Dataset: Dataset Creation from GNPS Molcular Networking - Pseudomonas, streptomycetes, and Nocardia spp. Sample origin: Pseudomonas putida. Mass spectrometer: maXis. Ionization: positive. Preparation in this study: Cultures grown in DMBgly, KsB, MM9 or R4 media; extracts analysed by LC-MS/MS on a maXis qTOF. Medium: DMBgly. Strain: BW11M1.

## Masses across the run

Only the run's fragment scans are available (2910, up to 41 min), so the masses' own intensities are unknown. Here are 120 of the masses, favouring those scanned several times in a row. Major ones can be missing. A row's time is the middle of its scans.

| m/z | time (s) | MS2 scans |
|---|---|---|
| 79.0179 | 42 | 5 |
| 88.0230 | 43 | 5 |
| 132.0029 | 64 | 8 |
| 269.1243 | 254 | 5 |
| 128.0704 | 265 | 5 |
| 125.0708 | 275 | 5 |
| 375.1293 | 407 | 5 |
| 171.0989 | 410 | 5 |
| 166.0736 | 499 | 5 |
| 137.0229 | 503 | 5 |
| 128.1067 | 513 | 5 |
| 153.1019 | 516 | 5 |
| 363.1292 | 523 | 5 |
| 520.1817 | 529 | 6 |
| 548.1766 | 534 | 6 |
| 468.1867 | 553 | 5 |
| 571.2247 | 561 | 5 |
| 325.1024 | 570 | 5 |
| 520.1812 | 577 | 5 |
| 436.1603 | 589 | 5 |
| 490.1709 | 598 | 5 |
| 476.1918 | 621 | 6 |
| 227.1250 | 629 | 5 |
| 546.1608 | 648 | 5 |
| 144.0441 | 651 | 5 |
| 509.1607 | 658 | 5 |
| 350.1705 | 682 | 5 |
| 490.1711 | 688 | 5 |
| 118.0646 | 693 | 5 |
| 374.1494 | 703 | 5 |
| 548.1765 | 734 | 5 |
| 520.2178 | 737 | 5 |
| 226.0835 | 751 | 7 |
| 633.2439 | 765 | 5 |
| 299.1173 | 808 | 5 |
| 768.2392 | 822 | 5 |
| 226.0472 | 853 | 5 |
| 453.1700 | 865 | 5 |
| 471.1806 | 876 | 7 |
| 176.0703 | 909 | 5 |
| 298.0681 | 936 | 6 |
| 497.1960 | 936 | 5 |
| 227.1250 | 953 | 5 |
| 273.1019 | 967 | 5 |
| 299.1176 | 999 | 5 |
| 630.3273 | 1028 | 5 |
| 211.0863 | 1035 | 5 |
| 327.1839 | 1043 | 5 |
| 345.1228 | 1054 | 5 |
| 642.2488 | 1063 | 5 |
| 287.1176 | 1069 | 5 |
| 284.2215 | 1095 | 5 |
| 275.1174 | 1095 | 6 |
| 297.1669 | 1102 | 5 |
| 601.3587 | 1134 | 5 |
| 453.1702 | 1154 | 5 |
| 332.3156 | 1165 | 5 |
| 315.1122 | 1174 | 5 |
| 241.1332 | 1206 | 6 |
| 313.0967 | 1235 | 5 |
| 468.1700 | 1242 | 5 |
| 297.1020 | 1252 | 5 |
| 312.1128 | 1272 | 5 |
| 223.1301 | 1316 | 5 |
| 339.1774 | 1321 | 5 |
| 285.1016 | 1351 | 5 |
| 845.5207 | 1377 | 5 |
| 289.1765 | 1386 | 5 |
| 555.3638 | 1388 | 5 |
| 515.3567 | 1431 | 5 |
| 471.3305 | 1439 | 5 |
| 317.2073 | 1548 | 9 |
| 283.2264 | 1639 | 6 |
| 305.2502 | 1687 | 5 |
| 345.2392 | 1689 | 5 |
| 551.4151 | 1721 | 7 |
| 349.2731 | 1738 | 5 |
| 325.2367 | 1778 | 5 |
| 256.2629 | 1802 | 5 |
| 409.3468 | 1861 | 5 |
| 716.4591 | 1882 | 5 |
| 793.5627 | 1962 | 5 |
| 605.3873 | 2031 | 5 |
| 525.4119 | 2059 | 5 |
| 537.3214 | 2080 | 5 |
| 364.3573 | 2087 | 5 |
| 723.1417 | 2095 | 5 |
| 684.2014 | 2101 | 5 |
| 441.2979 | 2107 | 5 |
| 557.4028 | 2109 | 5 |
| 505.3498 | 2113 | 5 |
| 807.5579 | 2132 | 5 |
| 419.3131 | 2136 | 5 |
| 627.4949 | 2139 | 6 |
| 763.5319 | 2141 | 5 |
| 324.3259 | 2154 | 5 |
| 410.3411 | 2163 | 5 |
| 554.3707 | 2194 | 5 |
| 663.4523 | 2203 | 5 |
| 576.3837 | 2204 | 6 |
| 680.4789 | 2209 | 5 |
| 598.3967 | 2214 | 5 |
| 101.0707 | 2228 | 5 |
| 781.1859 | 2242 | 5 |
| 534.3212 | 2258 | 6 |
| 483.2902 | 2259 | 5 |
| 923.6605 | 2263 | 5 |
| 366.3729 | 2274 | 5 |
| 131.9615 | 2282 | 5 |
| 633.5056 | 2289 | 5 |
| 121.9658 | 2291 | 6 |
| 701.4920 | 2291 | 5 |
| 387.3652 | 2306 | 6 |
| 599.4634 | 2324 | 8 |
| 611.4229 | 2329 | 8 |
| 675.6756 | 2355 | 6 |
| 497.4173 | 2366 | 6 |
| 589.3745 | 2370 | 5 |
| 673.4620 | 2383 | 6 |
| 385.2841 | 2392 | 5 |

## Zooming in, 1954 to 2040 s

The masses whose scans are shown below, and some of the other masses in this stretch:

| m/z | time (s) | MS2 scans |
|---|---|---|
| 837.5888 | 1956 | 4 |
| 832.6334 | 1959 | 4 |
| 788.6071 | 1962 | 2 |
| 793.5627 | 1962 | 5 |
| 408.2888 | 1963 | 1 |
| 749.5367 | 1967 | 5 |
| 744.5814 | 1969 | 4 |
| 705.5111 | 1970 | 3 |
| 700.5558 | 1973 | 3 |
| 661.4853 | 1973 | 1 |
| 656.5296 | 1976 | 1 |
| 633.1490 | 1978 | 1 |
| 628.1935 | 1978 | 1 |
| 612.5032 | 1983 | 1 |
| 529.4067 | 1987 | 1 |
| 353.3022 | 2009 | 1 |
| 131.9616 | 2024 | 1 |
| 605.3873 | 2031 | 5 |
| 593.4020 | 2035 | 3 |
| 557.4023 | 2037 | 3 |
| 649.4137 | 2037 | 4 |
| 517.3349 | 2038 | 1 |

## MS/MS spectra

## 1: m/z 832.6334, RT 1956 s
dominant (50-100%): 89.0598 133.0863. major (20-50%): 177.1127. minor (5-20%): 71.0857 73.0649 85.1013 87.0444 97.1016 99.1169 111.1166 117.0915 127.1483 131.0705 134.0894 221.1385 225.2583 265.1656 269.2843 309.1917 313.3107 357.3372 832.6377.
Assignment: C42H90NO14+; most likely C42H86O14 as [M+NH4]+. No structure assigned.
Annotated peaks:
832.6377: precursor
357.3372: C22H45O3+
313.3107: C20H41O2+
309.1917: C14H29O7+
269.2843: C18H37O+
265.1656: C12H25O6+
225.2583: C16H33+
221.1385: C10H21O5+
177.1127: C8H17O4+
133.0863: C6H13O3+
131.0705: C6H11O3+
127.1483: C9H19+
117.0915: C6H13O2+
111.1166: C8H15+
99.1169: C7H15+
97.1016: C7H13+
89.0598: C4H9O2+
87.0444: C4H7O2+
85.1013: C6H13+
73.0649: C4H9O+
71.0857: C5H11+
Chance of each structure for C42H86O14 [M+NH4]+:
0.26 CCCCCCCCCCCCCCCCOCCOCCOCCOCCOCCOCCOCCOCCOCCOCCOCCOCCOCCO
0.74 not listed

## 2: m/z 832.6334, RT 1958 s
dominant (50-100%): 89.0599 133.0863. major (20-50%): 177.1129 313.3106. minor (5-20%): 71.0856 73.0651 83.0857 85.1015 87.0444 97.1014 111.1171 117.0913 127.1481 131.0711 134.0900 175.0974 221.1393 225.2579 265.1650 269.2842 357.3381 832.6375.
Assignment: C42H90NO14+; most likely C42H86O14 as [M+NH4]+. No structure assigned.
Annotated peaks:
832.6375: precursor
357.3381: C22H45O3+
313.3106: C20H41O2+
269.2842: C18H37O+
265.1650: C12H25O6+
225.2579: C16H33+
221.1393: C10H21O5+
177.1129: C8H17O4+
175.0974: C8H15O4+
133.0863: C6H13O3+
131.0711: C6H11O3+
127.1481: C9H19+
117.0913: C6H13O2+
111.1171: C8H15+
97.1014: C7H13+
89.0599: C4H9O2+
87.0444: C4H7O2+
85.1015: C6H13+
83.0857: C6H11+
73.0651: C4H9O+
71.0856: C5H11+
Chance of each structure for C42H86O14 [M+NH4]+:
0.26 CCCCCCCCCCCCCCCCOCCOCCOCCOCCOCCOCCOCCOCCOCCOCCOCCOCCOCCO
0.74 not listed

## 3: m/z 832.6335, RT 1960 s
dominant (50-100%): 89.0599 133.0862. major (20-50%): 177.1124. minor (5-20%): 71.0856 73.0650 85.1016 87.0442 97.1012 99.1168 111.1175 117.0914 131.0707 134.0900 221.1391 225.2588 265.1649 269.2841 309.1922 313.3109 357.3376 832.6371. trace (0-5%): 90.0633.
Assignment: C42H90NO14+; most likely C42H86O14 as [M+NH4]+. No structure assigned. Likely class: Organooxygen compounds.
Annotated peaks:
832.6371: precursor
357.3376: C22H45O3+
313.3109: C20H41O2+
309.1922: C14H29O7+
269.2841: C18H37O+
265.1649: C12H25O6+
225.2588: C16H33+
221.1391: C10H21O5+
177.1124: C8H17O4+
133.0862: C6H13O3+
131.0707: C6H11O3+
117.0914: C6H13O2+
111.1175: C8H15+
99.1168: C7H15+
97.1012: C7H13+
89.0599: C4H9O2+
87.0442: C4H7O2+
85.1016: C6H13+
73.0650: C4H9O+
71.0856: C5H11+

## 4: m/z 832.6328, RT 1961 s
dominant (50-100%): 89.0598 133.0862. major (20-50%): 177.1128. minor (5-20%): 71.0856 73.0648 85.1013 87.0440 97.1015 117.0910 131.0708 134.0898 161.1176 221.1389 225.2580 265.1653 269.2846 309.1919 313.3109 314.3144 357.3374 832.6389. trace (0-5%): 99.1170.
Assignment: C42H90NO14+; most likely C42H86O14 as [M+NH4]+. No structure assigned.
Annotated peaks:
832.6389: precursor
357.3374: C22H45O3+
313.3109: C20H41O2+
309.1919: C14H29O7+
269.2846: C18H37O+
265.1653: C12H25O6+
225.2580: C16H33+
221.1389: C10H21O5+
177.1128: C8H17O4+
161.1176: C8H17O3+
133.0862: C6H13O3+
131.0708: C6H11O3+
117.0910: C6H13O2+
99.1170: C7H15+
97.1015: C7H13+
89.0598: C4H9O2+
87.0440: C4H7O2+
85.1013: C6H13+
73.0648: C4H9O+
71.0856: C5H11+
Chance of each structure for C42H86O14 [M+NH4]+:
0.26 CCCCCCCCCCCCCCCCOCCOCCOCCOCCOCCOCCOCCOCCOCCOCCOCCOCCOCCO
0.74 not listed

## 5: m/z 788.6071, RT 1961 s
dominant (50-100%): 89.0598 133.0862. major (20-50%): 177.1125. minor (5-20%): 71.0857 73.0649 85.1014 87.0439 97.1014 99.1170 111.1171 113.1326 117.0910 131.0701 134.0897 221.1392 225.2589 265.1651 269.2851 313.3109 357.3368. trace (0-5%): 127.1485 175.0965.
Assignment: [M+NH4]+ of C40H82O13; a weak lead is CCCCCCCCCCCCCCCCOCCOCCOCCOCCOCCOCCOCCOCCOCCOCCOCCOCCO or something close to it. Likely class: Organooxygen compounds.
Annotated peaks:
357.3368: C22H45O3+
313.3109: C20H41O2+
269.2851: C18H37O+
265.1651: C12H25O6+
225.2589: C16H33+
221.1392: C10H21O5+
177.1125: C8H17O4+
175.0965: C8H15O4+
133.0862: C6H13O3+
131.0701: C6H11O3+
127.1485: C9H19+
117.0910: C6H13O2+
113.1326: C8H17+
111.1171: C8H15+
99.1170: C7H15+
97.1014: C7H13+
89.0598: C4H9O2+
87.0439: C4H7O2+
85.1014: C6H13+
73.0649: C4H9O+
71.0857: C5H11+
Chance of each structure for C40H82O13 [M+NH4]+:
0.38 CCCCCCCCCCCCCCCCOCCOCCOCCOCCOCCOCCOCCOCCOCCOCCOCCOCCO
0.05 CCCCCCCCC(CCCCCC)COCCOCCOCCOCCOCCOCCOCCOCCOCCOCCOCCOCCO
0.04 CCCCCCCCCCCCC(CC)COCCOCCOCCOCCOCCOCCOCCOCCOCCOCCOCCOCCO
0.53 not listed

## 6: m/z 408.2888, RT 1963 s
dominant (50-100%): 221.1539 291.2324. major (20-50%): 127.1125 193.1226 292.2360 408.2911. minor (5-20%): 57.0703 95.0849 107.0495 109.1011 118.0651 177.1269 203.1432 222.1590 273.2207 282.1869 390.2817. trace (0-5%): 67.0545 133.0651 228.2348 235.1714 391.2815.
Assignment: Formula C27H37NO2 ([M+H]+), rings plus double bonds: 10. No structure assigned.
Annotated peaks:
408.2911: precursor
291.2324: C19H31O2+
282.1869: C19H24NO+
273.2207: C19H29O+
221.1539: C14H21O2+
203.1432: C14H19O+
193.1226: C12H17O2+
177.1269: C12H17O+
133.0651: C9H9O+
127.1125: C8H15O+
118.0651: C8H8N+
109.1011: C8H13+
107.0495: C7H7O+
95.0849: C7H11+
67.0545: C5H7+
57.0703: C4H9+

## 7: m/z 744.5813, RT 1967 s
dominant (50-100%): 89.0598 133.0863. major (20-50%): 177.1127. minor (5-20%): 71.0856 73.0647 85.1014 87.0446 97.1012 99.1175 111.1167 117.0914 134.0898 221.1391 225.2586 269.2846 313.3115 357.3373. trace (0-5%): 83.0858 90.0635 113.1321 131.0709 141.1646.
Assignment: C38H82NO12+; most likely C38H78O12 as [M+NH4]+. No structure assigned. Likely class: Organooxygen compounds.
Annotated peaks:
357.3373: C22H45O3+
313.3115: C20H41O2+
269.2846: C18H37O+
225.2586: C16H33+
221.1391: C10H21O5+
177.1127: C8H17O4+
133.0863: C6H13O3+
117.0914: C6H13O2+
113.1321: C8H17+
111.1167: C8H15+
99.1175: C7H15+
97.1012: C7H13+
89.0598: C4H9O2+
87.0446: C4H7O2+
85.1014: C6H13+
73.0647: C4H9O+
71.0856: C5H11+
Chance of each structure for C38H78O12 [M+NH4]+:
0.44 CCCCCCCCCCCCCCCCOCCOCCOCCOCCOCCOCCOCCOCCOCCOCCOCCO
0.56 not listed

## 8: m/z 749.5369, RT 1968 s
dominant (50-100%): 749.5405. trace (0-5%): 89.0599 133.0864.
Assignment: Appears at about the same time as scan 7, and the two masses fit one molecule, C38H78O12, as [M+NH4]+ there and [M+Na]+ here. [M+Na]+ of C38H78O12; a weak lead is CCCCCCCCCCCCCCCCOCCOCCOCCOCCOCCOCCOCCOCCOCCOCCOCCO or something close to it. Likely class: Organooxygen compounds. This ion alone may not settle the call.
Annotated peaks:
749.5405: precursor
133.0864: C6H13O3+
89.0599: C4H9O2+

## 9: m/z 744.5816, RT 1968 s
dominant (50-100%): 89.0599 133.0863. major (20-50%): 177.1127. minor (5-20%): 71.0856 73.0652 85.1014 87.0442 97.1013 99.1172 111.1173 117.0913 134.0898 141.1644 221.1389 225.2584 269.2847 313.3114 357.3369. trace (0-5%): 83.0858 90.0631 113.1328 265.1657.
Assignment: Comes out with scan 8, and the two masses fit one molecule, C38H78O12, as [M+Na]+ there and [M+NH4]+ here. The ion is then C38H82NO12+.
Annotated peaks:
357.3369: C22H45O3+
313.3114: C20H41O2+
269.2847: C18H37O+
265.1657: C12H25O6+
225.2584: C16H33+
221.1389: C10H21O5+
177.1127: C8H17O4+
141.1644: C10H21+
133.0863: C6H13O3+
117.0913: C6H13O2+
113.1328: C8H17+
111.1173: C8H15+
99.1172: C7H15+
97.1013: C7H13+
89.0599: C4H9O2+
87.0442: C4H7O2+
85.1014: C6H13+
83.0858: C6H11+
73.0652: C4H9O+
71.0856: C5H11+
Chance of each structure for C38H78O12 [M+NH4]+:
0.44 CCCCCCCCCCCCCCCCOCCOCCOCCOCCOCCOCCOCCOCCOCCOCCOCCO
0.56 not listed

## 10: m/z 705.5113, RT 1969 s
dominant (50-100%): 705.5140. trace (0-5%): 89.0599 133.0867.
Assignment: C36H74NaO11+; most likely C36H74O11 as [M+Na]+. No structure assigned. Likely class: Organooxygen compounds. This ion alone may not settle the call.
Annotated peaks:
705.5140: precursor
133.0867: C6H13O3+
89.0599: C4H9O2+

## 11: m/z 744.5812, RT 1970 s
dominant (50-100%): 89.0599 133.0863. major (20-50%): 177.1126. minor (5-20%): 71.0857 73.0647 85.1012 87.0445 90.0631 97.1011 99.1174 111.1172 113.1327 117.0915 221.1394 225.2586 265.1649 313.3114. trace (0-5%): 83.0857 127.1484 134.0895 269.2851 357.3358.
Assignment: Appears at about the same time as scan 8, and together they fit one molecule, C38H78O12, as [M+Na]+ there and [M+NH4]+ here. That would make the ion C38H82NO12+.
Annotated peaks:
357.3358: C22H45O3+
313.3114: C20H41O2+
269.2851: C18H37O+
265.1649: C12H25O6+
225.2586: C16H33+
221.1394: C10H21O5+
177.1126: C8H17O4+
133.0863: C6H13O3+
127.1484: C9H19+
117.0915: C6H13O2+
113.1327: C8H17+
111.1172: C8H15+
99.1174: C7H15+
97.1011: C7H13+
89.0599: C4H9O2+
87.0445: C4H7O2+
85.1012: C6H13+
83.0857: C6H11+
73.0647: C4H9O+
71.0857: C5H11+
Chance of each structure for C38H78O12 [M+NH4]+:
0.44 CCCCCCCCCCCCCCCCOCCOCCOCCOCCOCCOCCOCCOCCOCCOCCOCCO
0.56 not listed

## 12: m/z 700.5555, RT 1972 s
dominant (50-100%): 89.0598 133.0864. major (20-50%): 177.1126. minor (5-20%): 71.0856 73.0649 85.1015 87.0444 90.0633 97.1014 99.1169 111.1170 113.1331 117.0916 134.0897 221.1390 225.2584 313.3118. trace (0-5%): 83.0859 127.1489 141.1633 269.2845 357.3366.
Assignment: Appears at about the same time as scan 10, and the two masses fit one molecule, C36H74O11, as [M+Na]+ there and [M+NH4]+ here. So this ion is probably C36H78NO11+.
Annotated peaks:
357.3366: C22H45O3+
313.3118: C20H41O2+
269.2845: C18H37O+
225.2584: C16H33+
221.1390: C10H21O5+
177.1126: C8H17O4+
141.1633: C10H21+
133.0864: C6H13O3+
117.0916: C6H13O2+
113.1331: C8H17+
111.1170: C8H15+
99.1169: C7H15+
97.1014: C7H13+
89.0598: C4H9O2+
87.0444: C4H7O2+
85.1015: C6H13+
83.0859: C6H11+
73.0649: C4H9O+
71.0856: C5H11+
Chance of each structure for C36H74O11 [M+NH4]+:
0.50 CCCCCCCCCCCCCCCCOCCOCCOCCOCCOCCOCCOCCOCCOCCOCCO
0.50 not listed

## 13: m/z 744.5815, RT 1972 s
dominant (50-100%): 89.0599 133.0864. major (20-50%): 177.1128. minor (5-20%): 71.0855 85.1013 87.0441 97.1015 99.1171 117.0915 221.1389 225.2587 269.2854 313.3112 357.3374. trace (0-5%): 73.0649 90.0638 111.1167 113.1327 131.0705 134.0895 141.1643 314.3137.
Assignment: Elutes with scan 8, and the two masses fit one molecule, C38H78O12, as [M+Na]+ there and [M+NH4]+ here. So this ion is probably C38H82NO12+.
Annotated peaks:
357.3374: C22H45O3+
313.3112: C20H41O2+
269.2854: C18H37O+
225.2587: C16H33+
221.1389: C10H21O5+
177.1128: C8H17O4+
133.0864: C6H13O3+
131.0705: C6H11O3+
117.0915: C6H13O2+
113.1327: C8H17+
111.1167: C8H15+
99.1171: C7H15+
97.1015: C7H13+
89.0599: C4H9O2+
87.0441: C4H7O2+
85.1013: C6H13+
73.0649: C4H9O+
71.0855: C5H11+
Chance of each structure for C38H78O12 [M+NH4]+:
0.44 CCCCCCCCCCCCCCCCOCCOCCOCCOCCOCCOCCOCCOCCOCCOCCOCCO
0.56 not listed

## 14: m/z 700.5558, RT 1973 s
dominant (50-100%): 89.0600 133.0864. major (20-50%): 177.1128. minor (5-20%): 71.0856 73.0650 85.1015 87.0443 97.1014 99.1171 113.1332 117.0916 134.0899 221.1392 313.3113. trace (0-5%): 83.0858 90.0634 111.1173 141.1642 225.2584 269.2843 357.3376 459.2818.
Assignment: Elutes with scan 10, and the two masses fit one molecule, C36H74O11, as [M+Na]+ there and [M+NH4]+ here. That would make the ion C36H78NO11+.
Annotated peaks:
357.3376: C22H45O3+
313.3113: C20H41O2+
269.2843: C18H37O+
225.2584: C16H33+
221.1392: C10H21O5+
177.1128: C8H17O4+
133.0864: C6H13O3+
117.0916: C6H13O2+
113.1332: C8H17+
111.1173: C8H15+
99.1171: C7H15+
97.1014: C7H13+
89.0600: C4H9O2+
87.0443: C4H7O2+
85.1015: C6H13+
83.0858: C6H11+
73.0650: C4H9O+
71.0856: C5H11+
Chance of each structure for C36H74O11 [M+NH4]+:
0.50 CCCCCCCCCCCCCCCCOCCOCCOCCOCCOCCOCCOCCOCCOCCOCCO
0.50 not listed

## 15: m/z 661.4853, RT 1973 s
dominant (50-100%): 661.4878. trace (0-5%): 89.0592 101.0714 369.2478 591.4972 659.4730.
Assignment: Composition C34H70NaO10+; not identified further. This ion alone may not settle the call.

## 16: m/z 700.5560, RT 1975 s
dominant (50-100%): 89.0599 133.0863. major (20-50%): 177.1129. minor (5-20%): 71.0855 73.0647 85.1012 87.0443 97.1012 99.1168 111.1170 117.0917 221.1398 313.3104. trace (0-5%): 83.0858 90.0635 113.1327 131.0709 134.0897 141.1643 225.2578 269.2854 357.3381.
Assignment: Elutes with scan 10, and the two masses fit one molecule, C36H74O11, as [M+Na]+ there and [M+NH4]+ here. So this ion is probably C36H78NO11+.
Annotated peaks:
357.3381: C22H45O3+
313.3104: C20H41O2+
269.2854: C18H37O+
225.2578: C16H33+
221.1398: C10H21O5+
177.1129: C8H17O4+
133.0863: C6H13O3+
117.0917: C6H13O2+
113.1327: C8H17+
111.1170: C8H15+
99.1168: C7H15+
97.1012: C7H13+
89.0599: C4H9O2+
87.0443: C4H7O2+
85.1012: C6H13+
83.0858: C6H11+
73.0647: C4H9O+
71.0855: C5H11+
Chance of each structure for C36H74O11 [M+NH4]+:
0.50 CCCCCCCCCCCCCCCCOCCOCCOCCOCCOCCOCCOCCOCCOCCOCCO
0.50 not listed

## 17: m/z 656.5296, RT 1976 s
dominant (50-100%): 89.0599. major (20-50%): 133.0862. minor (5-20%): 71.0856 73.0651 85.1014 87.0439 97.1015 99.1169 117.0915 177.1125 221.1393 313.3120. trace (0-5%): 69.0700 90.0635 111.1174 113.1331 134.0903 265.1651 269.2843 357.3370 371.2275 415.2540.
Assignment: [M+NH4]+ of C34H70O10; a weak lead is CCCCCCCCCCCCCCCCOCCOCCOCCOCCOCCOCCOCCOCCOCCO or something close to it. Likely class: Organooxygen compounds.
Annotated peaks:
117.0915: C6H13O2+
111.1174: C8H15+
99.1169: C7H15+
97.1015: C7H13+
87.0439: C4H7O2+
85.1014: C6H13+
73.0651: C4H9O+
71.0856: C5H11+

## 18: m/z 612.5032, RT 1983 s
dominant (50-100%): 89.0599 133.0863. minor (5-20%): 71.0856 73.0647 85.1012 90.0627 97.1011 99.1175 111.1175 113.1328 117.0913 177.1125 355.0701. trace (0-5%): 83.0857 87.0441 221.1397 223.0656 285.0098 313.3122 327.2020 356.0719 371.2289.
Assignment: [M+NH4]+ of C32H66O9; a weak lead is CCCCCCCCCCCCCCCCOCCOCCOCCOCCOCCOCCOCCOCCO or something close to it. Likely class: Organooxygen compounds.
Annotated peaks:
117.0913: C6H13O2+
113.1328: C8H17+
111.1175: C8H15+
99.1175: C7H15+
97.1011: C7H13+
87.0441: C4H7O2+
85.1012: C6H13+
83.0857: C6H11+
73.0647: C4H9O+
71.0856: C5H11+

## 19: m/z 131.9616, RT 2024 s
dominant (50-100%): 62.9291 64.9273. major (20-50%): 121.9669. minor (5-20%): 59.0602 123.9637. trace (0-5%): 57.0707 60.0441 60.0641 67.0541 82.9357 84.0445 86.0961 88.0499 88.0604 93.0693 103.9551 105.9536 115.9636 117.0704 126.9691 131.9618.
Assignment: Likely inorganic or metal-containing ion.

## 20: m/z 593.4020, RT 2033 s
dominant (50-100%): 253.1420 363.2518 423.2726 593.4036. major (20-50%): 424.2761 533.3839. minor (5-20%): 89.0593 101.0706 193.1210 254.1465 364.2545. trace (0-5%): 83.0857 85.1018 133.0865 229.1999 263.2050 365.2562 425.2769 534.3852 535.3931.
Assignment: Best ion formula, uncertain: C32H58NaO8+.
Annotated peaks:
593.4036: precursor
423.2726: C22H40NaO6+
363.2518: C20H36NaO4+
253.1420: C12H22NaO4+
193.1210: C10H18NaO2+

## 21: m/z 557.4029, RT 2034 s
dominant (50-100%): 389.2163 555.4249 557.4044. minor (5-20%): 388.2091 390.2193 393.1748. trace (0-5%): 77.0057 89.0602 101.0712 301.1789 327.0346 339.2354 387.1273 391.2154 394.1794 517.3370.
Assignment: Best ion formula, uncertain: C30H62NaO3S2+.

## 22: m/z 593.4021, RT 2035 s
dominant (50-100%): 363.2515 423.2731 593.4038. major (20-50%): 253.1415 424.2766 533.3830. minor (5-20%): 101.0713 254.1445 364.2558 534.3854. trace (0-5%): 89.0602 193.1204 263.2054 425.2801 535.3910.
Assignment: Best ion formula, uncertain: C32H58NaO8+.
Annotated peaks:
593.4038: precursor
533.3830: C30H54NaO6+ loss of C2H4O2
423.2731: C22H40NaO6+
363.2515: C20H36NaO4+
253.1415: C12H22NaO4+

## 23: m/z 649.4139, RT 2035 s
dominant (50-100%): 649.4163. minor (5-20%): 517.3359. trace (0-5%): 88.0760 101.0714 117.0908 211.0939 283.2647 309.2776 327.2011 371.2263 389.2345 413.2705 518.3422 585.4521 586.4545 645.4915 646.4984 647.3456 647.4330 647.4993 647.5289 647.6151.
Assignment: By mass alone: 101.0714 C4H9N2O+, 88.0760 C4H10NO+. No formula scored well. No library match.

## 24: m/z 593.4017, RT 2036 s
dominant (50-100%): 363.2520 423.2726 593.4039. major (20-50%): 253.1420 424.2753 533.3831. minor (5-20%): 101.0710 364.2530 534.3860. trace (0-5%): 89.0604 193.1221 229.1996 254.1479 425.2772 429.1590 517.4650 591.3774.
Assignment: Best ion formula, uncertain: C32H58NaO8+.
Annotated peaks:
593.4039: precursor
533.3831: C30H54NaO6+ loss of C2H4O2
423.2726: C22H40NaO6+
363.2520: C20H36NaO4+
253.1420: C12H22NaO4+

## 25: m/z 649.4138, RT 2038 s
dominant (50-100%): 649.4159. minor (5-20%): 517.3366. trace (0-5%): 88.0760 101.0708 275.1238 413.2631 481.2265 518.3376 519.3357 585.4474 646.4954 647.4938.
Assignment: By mass alone: 101.0708 C4H9N2O+, 88.0760 C4H10NO+. No formula scored well. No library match.

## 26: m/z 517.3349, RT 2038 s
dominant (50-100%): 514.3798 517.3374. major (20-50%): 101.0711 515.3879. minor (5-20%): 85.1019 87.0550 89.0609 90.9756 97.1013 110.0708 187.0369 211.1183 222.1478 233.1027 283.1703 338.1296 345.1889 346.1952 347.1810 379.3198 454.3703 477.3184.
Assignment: By mass alone: 101.0711 C4H9N2O+, 97.1013 C7H13+, 87.0550 C3H7N2O+, 85.1019 C6H13+. No formula scored well. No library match.

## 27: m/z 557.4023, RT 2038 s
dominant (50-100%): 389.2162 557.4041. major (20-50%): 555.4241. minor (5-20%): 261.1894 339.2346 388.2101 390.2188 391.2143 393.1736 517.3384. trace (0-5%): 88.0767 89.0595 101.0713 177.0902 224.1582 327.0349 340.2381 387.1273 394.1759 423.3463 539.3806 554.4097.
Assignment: Best ion formula, uncertain: C30H62NaO3S2+.
Annotated peaks:
557.4041: precursor
389.2162: C18H38NaO3S2+
339.2346: C18H36NaO2S+
261.1894: C14H29O2S+
Chance of each structure for C30H62O3S2 [M+Na]+:
0.13 CCCCCCCCCCCCSCCOCCOCCS(=O)CCCCCCCCCCCC (in silico)
0.87 not listed

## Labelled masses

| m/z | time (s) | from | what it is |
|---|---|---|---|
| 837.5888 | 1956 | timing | probably [M+Na]+ of the molecule that gives 832.6334 (C42H86O14), in a PEG-type series, so probably a contaminant |
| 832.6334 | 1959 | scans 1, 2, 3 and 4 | probably C42H86O14 [M+NH4]+, in a PEG-type series, so probably a contaminant |
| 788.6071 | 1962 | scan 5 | tentatively CCCCCCCCCCCCCCCCOCCOCCOCCOCCOCCOCCOCCOCCOCCOCCOCCOCCO or an isomer, C40H82O13 [M+NH4]+, usually a lab contaminant |
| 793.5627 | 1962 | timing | probably [M+Na]+ of the molecule that gives 788.6071 (C40H82O13), usually a lab contaminant |
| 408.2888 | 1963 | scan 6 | probably C27H37NO2 [M+H]+ |
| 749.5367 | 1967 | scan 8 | tentatively CCCCCCCCCCCCCCCCOCCOCCOCCOCCOCCOCCOCCOCCOCCOCCOCCO or an isomer, C38H78O12 [M+Na]+, usually a lab contaminant |
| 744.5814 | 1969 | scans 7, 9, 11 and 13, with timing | probably [M+NH4]+ of the molecule that gives 749.5367 (C38H78O12), usually a lab contaminant |
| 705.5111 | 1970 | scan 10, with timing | probably [M+Na]+ of the molecule that gives 700.5558 (C36H74O11), in a PEG-type series, so probably a contaminant |
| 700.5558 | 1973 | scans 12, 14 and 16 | probably C36H74O11 [M+NH4]+, in a PEG-type series, so probably a contaminant |
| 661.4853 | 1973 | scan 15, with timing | probably [M+Na]+ of the molecule that gives 656.5296 (tentatively CCCCCCCCCCCCCCCCOCCOCCOCCOCCOCCOCCOCCOCCOCCO or an isomer), usually a lab contaminant |
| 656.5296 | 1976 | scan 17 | tentatively CCCCCCCCCCCCCCCCOCCOCCOCCOCCOCCOCCOCCOCCOCCO or an isomer, C34H70O10 [M+NH4]+, usually a lab contaminant |
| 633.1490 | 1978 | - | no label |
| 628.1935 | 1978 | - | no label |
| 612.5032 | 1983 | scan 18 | tentatively CCCCCCCCCCCCCCCCOCCOCCOCCOCCOCCOCCOCCOCCO or an isomer, C32H66O9 [M+NH4]+, usually a lab contaminant |
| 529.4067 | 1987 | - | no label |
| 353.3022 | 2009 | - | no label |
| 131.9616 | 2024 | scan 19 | probably an inorganic or metal-containing ion |
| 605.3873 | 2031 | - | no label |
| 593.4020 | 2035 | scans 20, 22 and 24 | tentatively C32H58NaO8+ |
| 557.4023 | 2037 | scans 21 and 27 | tentatively C30H62NaO3S2+ |
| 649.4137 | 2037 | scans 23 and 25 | no label |
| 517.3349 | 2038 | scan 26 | no label |

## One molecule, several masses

- At 1959 s, 2 masses probably come from one molecule, C42H86O14, in a PEG-type series, so probably a contaminant: 832.6334 [M+NH4]+ and 837.5888 [M+Na]+.
- At 1962 s, 2 masses probably come from one molecule, tentatively CCCCCCCCCCCCCCCCOCCOCCOCCOCCOCCOCCOCCOCCOCCOCCOCCOCCO or an isomer (C40H82O13), usually a lab contaminant: 788.6071 [M+NH4]+ and 793.5627 [M+Na]+.
- At 1967 s, 2 masses probably come from one molecule, tentatively CCCCCCCCCCCCCCCCOCCOCCOCCOCCOCCOCCOCCOCCOCCOCCOCCO or an isomer (C38H78O12), usually a lab contaminant: 749.5367 [M+Na]+ and 744.5814 [M+NH4]+.
- At 1973 s, 2 masses probably come from one molecule, C36H74O11, in a PEG-type series, so probably a contaminant: 700.5558 [M+NH4]+ and 705.5111 [M+Na]+.
- At 1976 s, 2 masses probably come from one molecule, tentatively CCCCCCCCCCCCCCCCOCCOCCOCCOCCOCCOCCOCCOCCOCCO or an isomer (C34H70O10), usually a lab contaminant: 656.5296 [M+NH4]+ and 661.4853 [M+Na]+.